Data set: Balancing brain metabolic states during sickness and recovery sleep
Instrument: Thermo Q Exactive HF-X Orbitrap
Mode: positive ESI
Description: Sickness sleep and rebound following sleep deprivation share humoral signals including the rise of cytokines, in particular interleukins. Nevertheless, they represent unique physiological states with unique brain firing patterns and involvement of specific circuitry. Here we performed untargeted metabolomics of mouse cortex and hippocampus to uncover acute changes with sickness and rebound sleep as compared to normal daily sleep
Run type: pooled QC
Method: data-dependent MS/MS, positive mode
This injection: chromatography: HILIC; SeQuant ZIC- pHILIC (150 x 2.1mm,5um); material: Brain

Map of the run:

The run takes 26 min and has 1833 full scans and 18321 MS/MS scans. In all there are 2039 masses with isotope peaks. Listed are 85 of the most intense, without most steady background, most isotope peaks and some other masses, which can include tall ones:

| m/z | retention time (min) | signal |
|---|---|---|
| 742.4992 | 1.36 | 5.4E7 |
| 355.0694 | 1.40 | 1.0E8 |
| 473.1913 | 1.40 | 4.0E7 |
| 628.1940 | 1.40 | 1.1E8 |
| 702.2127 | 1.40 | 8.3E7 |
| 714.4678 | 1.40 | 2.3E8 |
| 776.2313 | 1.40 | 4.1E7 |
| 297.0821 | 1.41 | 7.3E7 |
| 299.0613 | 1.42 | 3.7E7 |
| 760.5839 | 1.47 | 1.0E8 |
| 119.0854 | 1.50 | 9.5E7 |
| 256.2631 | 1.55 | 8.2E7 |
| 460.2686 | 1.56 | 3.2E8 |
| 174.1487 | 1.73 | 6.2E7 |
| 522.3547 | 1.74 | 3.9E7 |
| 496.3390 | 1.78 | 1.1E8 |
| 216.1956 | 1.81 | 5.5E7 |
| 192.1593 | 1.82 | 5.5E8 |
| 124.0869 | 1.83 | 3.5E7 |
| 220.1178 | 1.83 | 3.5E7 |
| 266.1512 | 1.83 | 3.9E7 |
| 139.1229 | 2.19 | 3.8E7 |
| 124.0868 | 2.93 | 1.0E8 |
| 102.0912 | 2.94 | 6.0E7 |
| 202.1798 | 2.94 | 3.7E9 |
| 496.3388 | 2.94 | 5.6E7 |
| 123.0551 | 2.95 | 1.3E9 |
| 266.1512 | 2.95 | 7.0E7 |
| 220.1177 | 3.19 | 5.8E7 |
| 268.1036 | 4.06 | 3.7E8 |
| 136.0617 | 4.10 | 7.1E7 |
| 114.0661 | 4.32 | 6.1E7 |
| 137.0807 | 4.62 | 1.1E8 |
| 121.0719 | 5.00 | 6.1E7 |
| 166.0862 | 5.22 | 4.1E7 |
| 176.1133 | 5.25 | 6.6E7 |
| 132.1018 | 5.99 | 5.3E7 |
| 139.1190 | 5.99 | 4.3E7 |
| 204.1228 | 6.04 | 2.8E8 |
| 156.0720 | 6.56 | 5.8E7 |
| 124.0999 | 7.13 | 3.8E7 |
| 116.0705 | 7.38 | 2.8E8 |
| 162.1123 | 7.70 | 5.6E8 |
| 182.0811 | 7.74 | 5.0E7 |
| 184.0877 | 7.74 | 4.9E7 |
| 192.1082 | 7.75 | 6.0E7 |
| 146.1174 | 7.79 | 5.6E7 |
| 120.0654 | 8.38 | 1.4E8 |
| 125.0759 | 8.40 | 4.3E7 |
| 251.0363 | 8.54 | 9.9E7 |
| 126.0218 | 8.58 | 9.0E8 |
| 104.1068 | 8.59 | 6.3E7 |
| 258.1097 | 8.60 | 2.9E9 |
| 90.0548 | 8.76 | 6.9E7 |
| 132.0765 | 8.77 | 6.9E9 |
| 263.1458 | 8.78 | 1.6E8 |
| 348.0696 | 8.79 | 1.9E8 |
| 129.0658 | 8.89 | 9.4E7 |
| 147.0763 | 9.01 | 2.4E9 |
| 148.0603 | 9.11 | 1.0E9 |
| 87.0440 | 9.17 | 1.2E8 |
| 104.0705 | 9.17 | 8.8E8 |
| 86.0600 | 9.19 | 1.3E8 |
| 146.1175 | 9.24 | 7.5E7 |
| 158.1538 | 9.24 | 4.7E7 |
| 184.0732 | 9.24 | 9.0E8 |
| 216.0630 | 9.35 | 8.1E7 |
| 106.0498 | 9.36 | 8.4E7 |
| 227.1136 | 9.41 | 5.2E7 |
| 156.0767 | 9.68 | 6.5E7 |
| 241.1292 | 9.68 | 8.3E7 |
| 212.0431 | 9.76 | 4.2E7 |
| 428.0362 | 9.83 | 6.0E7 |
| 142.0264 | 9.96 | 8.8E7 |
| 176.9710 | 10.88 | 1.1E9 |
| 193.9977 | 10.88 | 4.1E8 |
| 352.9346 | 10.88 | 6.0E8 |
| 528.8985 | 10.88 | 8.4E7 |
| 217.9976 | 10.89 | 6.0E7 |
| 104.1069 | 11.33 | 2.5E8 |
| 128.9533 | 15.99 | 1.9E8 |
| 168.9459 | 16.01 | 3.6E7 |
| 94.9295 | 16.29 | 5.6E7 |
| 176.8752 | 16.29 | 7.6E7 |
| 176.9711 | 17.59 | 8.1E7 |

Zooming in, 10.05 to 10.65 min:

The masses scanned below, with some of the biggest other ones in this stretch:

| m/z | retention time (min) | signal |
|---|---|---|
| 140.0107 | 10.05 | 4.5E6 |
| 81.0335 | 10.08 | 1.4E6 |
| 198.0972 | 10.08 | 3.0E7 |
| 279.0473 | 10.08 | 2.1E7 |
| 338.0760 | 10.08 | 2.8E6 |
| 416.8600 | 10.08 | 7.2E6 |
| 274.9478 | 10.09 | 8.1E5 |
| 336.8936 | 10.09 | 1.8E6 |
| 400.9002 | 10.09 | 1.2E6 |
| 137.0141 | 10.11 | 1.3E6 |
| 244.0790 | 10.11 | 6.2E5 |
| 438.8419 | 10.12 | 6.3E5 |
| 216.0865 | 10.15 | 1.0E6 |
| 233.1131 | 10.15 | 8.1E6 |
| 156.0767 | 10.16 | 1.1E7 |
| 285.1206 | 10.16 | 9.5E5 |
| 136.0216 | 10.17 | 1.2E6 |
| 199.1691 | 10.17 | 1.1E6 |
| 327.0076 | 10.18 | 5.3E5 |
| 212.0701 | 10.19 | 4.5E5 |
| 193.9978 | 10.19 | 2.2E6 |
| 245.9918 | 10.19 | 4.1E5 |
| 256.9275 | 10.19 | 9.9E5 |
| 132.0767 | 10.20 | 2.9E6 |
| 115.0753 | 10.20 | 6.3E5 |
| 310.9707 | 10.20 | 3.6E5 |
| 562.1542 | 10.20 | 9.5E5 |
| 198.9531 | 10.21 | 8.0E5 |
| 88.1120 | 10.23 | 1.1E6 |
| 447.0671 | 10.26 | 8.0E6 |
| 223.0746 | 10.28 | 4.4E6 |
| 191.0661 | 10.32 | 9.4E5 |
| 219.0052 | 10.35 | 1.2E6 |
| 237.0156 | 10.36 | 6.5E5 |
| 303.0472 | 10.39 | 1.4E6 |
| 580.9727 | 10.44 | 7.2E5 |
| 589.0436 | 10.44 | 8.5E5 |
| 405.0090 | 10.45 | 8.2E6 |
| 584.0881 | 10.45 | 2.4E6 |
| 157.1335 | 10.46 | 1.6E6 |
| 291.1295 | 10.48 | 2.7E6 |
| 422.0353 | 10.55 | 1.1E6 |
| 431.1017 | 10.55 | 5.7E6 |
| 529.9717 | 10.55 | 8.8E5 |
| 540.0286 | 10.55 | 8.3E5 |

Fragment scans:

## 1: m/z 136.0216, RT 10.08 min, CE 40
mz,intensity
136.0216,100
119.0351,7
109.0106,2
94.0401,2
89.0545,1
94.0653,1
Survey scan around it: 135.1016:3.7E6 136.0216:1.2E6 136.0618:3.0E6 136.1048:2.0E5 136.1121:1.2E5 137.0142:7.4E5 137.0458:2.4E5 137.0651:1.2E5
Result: Best ion formula, uncertain: C7H6NS+. The spectrum may be mixed.

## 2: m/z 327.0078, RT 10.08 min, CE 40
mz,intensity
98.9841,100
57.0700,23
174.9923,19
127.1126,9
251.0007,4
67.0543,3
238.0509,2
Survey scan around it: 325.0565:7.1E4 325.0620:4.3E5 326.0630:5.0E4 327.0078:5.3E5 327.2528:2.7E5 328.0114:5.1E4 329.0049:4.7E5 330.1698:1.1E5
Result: Composition C9H19Cl3O4P+; not identified further. (p = 0.98). Likely class: Organic phosphoric acids and derivatives.
Ranked candidates for C9H18Cl3O4P [M+H]+:
Tris(1-chloro-2-propyl)phosphate, CC(CCl)OP(=O)(OC(C)CCl)OC(C)CCl (0.28)
bis(1-chloropropan-2-yl) 2-chloropropyl phosphate, CC(Cl)COP(=O)(OC(C)CCl)OC(C)CCl (0.05)
Tris(2-chloropropyl) phosphate, CC(Cl)COP(=O)(OCC(C)Cl)OCC(C)Cl (0.04)
something else (0.63)
Fragment ions:
57.0700 = C4H9+

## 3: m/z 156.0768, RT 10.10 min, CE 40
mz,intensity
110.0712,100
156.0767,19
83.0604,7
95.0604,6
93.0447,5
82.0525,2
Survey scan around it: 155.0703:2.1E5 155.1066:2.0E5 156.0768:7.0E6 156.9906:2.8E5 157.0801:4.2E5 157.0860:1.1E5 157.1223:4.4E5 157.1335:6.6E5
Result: [M+H]+ of histidine (C6H9N3O2); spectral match. NC(Cc1cnc[nH]1)C(=O)O. Class: Carboxylic acids and derivatives.
Fragment ions:
83.0604 = C4H7N2+ (piece *Cc1cnc[nH]1)
93.0447 = C5H5N2+
95.0604 = C5H7N2+
110.0712 = C5H8N3+ histidine immonium
156.0767 = precursor

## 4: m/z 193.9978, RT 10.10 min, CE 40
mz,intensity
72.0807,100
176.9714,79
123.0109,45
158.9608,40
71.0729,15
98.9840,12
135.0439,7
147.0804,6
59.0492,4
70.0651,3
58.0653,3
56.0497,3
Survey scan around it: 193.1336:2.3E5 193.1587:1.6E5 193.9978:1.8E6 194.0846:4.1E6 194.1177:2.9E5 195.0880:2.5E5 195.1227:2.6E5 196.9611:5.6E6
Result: CH10NO6P2+; most likely CH6O6P2 as [M+NH4]+. No structure assigned. The spectrum may be mixed.

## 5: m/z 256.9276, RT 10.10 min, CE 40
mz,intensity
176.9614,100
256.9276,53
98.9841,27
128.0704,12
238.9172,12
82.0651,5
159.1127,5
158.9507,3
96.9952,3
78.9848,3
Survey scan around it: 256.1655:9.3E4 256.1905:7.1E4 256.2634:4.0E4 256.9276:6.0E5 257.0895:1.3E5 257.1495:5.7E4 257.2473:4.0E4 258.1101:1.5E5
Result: Reads as inorganic or metal-containing ion. (p = 0.80)

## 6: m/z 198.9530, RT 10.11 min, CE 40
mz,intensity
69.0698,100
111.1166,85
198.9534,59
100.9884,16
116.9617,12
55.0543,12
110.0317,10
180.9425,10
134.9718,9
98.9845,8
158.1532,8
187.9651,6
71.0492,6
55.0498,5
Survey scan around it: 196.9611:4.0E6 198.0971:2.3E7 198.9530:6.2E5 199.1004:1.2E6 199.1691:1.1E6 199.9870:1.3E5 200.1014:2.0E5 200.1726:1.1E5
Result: Composition CH6NaO6P2+; not identified further. Some main peaks are unassigned, so the spectrum may be mixed. The spectrum may be mixed.

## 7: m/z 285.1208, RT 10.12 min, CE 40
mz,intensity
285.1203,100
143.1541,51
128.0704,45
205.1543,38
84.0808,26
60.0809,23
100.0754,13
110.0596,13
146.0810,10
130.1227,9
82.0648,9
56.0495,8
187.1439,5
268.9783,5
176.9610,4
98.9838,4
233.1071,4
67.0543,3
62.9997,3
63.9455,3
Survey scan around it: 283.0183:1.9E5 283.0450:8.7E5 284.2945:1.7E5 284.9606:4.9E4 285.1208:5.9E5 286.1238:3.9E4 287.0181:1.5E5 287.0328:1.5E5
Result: Precursor loses HPO3 to 205.1543, H3PO4 to 187.1439. Low-mass fragments fit 146.0810 C6H12NO3+, 143.1541 C8H19N2+, 130.1227 C7H16NO+, 128.0704 C6H10NO2+, 110.0596 C6H8NO+, 100.0754 C5H10NO+, 84.0808 C5H10N+, 82.0648 C5H8N+, 67.0543 C5H7+, 60.0809 C3H10N+, 56.0495 C3H6N+. Candidate ion formulas, none certain: C9H22N2O6P+ 0.21.

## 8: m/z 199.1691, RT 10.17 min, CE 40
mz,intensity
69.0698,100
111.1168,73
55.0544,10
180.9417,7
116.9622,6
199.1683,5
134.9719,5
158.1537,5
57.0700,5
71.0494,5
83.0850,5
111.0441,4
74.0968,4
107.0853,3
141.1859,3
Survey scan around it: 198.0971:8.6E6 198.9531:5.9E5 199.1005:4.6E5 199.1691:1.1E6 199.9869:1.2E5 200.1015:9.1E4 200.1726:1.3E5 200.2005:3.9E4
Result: Composition C12H23O2+; not identified further. (p = 1.00).
Fragment ions:
55.0544 = C4H7+
57.0700 = C4H9+
69.0698 = C5H9+
71.0494 = C4H7O+
83.0850 = C6H11+
111.1168 = C8H15+
199.1683 = precursor

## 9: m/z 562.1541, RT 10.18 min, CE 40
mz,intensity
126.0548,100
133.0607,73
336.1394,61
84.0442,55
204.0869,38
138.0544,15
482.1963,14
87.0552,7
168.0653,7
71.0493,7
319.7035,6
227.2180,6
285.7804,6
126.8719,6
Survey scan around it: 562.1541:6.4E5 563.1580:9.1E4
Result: Precursor loses SO3 to 482.1963. Low-mass fragments fit 168.0653 C8H10NO3+, 138.0544 C7H8NO2+, 126.0548 C6H8NO2+, 87.0552 C3H7N2O+, 84.0442 C4H6NO+, 71.0493 C4H7O+.

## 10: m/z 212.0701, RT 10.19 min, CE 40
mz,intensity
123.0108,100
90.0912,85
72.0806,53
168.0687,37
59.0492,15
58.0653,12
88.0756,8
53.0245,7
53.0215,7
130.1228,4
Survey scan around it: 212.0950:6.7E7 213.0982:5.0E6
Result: Low-mass fragments fit 90.0912 C4H12NO+, 88.0756 C4H10NO+, 72.0806 C4H10N+, 59.0492 C3H7O+, 58.0653 C3H8N+. The spectrum may be mixed.

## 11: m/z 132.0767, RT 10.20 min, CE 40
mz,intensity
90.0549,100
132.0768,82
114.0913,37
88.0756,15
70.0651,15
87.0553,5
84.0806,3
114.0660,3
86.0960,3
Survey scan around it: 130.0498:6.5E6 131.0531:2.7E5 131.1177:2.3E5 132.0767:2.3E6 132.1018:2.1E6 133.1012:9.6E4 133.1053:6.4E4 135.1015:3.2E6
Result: [M+H]+ of C4H9N3O2, probably Creatine, CN(CC(=O)O)C(=N)N. (p = 0.79). Likely class: Carboxylic acids and derivatives.
Ranked candidates for C4H9N3O2 [M+H]+:
Creatine, CN(CC(=O)O)C(=N)N (0.79)
something else (0.21)
Fragment ions:
87.0553 = C3H7N2O+
90.0549 = C3H8NO2+
132.0768 = precursor

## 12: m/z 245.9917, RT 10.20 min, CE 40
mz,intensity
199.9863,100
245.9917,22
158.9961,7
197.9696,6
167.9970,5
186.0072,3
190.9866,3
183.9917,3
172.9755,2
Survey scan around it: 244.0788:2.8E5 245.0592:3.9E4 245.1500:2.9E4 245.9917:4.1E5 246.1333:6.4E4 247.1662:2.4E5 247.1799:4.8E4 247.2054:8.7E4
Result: Reads as inorganic or metal-containing ion. (p = 0.65)

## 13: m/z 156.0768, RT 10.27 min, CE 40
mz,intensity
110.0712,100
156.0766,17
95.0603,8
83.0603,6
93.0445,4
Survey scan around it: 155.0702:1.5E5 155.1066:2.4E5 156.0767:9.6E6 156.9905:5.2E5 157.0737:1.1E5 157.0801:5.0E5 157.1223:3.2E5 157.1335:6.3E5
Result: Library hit: histidine; C6H9N3O2; [M+H]+; C(=O)(O)C(N)Cc1cnc[nH]1. Compound class: Organic acids and derivatives / Carboxylic acids and derivatives.
Fragment ions:
83.0603 = C4H7N2+ (piece *Cc1cnc[nH]1)
93.0445 = C5H5N2+
95.0603 = C5H7N2+
110.0712 = C5H8N3+ histidine immonium
156.0766 = precursor

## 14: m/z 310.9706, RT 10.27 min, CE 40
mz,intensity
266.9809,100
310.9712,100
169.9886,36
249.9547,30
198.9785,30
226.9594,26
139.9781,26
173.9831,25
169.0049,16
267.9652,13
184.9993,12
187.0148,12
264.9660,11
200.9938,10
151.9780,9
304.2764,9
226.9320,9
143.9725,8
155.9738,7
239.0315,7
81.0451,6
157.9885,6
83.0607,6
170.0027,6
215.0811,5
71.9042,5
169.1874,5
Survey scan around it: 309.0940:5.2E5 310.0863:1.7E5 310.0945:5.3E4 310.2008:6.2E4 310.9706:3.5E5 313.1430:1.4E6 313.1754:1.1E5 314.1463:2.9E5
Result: Precursor loses HNCO to 267.9652, CO2 to 266.9809, CH2O2 to 264.9660. Low-mass fragments fit 83.0607 C4H7N2+, 81.0451 C4H5N2+.

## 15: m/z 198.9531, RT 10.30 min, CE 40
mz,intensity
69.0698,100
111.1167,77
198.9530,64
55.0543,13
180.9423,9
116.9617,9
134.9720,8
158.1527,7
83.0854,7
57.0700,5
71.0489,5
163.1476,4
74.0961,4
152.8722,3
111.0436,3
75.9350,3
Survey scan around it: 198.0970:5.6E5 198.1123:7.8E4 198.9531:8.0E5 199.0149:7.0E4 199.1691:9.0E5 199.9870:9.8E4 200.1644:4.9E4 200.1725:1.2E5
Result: Composition CH6NaO6P2+; not identified further. Some main peaks are unassigned, so the spectrum may be mixed. The spectrum may be mixed.

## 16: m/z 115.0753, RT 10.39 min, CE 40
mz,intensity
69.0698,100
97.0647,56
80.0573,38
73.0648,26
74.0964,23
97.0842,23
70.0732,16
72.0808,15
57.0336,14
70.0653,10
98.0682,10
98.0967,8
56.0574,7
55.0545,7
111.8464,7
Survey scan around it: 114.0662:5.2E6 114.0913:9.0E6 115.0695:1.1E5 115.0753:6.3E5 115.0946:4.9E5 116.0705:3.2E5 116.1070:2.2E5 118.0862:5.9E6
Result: Precursor loses H2O to 97.0647, CH2O2 to 69.0698. Low-mass fragments fit 97.0647 C6H9O+, 73.0648 C4H9O+, 70.0653 C4H8N+, 69.0698 C5H9+, 57.0336 C3H5O+, 55.0545 C4H7+. The spectrum may be mixed.

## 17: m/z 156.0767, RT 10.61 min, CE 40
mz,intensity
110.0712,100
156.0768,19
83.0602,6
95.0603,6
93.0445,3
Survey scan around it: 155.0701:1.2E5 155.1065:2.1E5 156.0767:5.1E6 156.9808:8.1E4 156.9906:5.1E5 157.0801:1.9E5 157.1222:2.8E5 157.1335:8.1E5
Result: histidine, C6H9N3O2, [M+H]+, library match (level 2). SMILES NC(Cc1cnc[nH]1)C(=O)O. Class: Organic acids and derivatives / Carboxylic acids and derivatives.
Fragment ions:
83.0602 = C4H7N2+ (piece *Cc1cnc[nH]1)
93.0445 = C5H5N2+
95.0603 = C5H7N2+
110.0712 = C5H8N3+ histidine immonium
156.0768 = precursor

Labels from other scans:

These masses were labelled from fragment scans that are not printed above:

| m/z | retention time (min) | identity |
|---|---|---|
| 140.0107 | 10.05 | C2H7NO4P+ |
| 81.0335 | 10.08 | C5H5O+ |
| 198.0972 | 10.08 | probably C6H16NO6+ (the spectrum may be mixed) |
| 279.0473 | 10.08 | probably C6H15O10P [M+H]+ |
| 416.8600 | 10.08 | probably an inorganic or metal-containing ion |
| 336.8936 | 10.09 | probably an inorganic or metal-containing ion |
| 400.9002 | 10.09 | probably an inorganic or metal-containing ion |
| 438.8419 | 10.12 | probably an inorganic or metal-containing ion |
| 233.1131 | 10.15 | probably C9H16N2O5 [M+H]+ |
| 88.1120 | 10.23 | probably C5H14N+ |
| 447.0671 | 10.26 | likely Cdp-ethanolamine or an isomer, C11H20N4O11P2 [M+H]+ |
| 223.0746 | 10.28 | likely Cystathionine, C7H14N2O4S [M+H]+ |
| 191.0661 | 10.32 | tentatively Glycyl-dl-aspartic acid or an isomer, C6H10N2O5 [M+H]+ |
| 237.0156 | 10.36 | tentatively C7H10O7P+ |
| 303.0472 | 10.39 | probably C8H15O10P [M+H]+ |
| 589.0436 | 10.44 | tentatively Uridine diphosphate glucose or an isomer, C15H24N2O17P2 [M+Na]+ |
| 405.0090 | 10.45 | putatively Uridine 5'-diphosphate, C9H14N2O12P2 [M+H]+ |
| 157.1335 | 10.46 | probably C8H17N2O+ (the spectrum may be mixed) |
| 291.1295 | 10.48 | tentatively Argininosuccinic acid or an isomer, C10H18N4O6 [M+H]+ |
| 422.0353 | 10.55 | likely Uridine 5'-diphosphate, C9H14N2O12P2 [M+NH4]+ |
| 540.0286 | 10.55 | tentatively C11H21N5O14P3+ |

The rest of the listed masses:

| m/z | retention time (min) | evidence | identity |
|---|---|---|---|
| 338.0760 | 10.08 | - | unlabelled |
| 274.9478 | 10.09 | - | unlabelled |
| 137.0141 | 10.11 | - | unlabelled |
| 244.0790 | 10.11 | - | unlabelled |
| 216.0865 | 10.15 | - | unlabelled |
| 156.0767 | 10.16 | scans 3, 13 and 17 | putatively histidine, C6H9N3O2 [M+H]+ |
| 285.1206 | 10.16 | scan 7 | unlabelled |
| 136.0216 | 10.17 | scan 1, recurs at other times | tentatively C7H6NS+ (the spectrum may be mixed) (perhaps background, or a peak's tail) |
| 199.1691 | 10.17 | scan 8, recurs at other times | C12H23O2+ (perhaps background, or a peak's tail) |
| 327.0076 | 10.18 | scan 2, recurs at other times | C9H19Cl3O4P+ (perhaps background, or a peak's tail) |
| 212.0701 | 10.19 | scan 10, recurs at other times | unlabelled (perhaps background, or a peak's tail) |
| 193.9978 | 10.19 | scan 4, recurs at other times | probably CH6O6P2 [M+NH4]+ (the spectrum may be mixed) (perhaps background, or a peak's tail) |
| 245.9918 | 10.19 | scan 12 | probably an inorganic or metal-containing ion |
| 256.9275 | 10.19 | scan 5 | probably an inorganic or metal-containing ion |
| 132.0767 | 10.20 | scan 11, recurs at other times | likely Creatine, C4H9N3O2 [M+H]+ (perhaps background, or a peak's tail) |
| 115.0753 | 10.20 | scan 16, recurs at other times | unlabelled (perhaps background, or a peak's tail) |
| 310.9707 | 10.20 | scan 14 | unlabelled |
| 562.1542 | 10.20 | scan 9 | unlabelled |
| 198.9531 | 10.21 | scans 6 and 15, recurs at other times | probably CH6NaO6P2+ (the spectrum may be mixed) (perhaps background, or a peak's tail) |
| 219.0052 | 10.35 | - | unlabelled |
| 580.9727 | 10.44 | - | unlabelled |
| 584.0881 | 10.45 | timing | probably [M+NH4]+ of the molecule that gives 589.0436 (tentatively Uridine diphosphate glucose or an isomer) |
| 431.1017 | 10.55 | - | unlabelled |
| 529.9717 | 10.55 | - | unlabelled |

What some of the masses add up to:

- At 10.44 min, 2 masses probably come from one molecule, tentatively Uridine diphosphate glucose or an isomer (C15H24N2O17P2): 589.0436 [M+Na]+ and 584.0881 [M+NH4]+.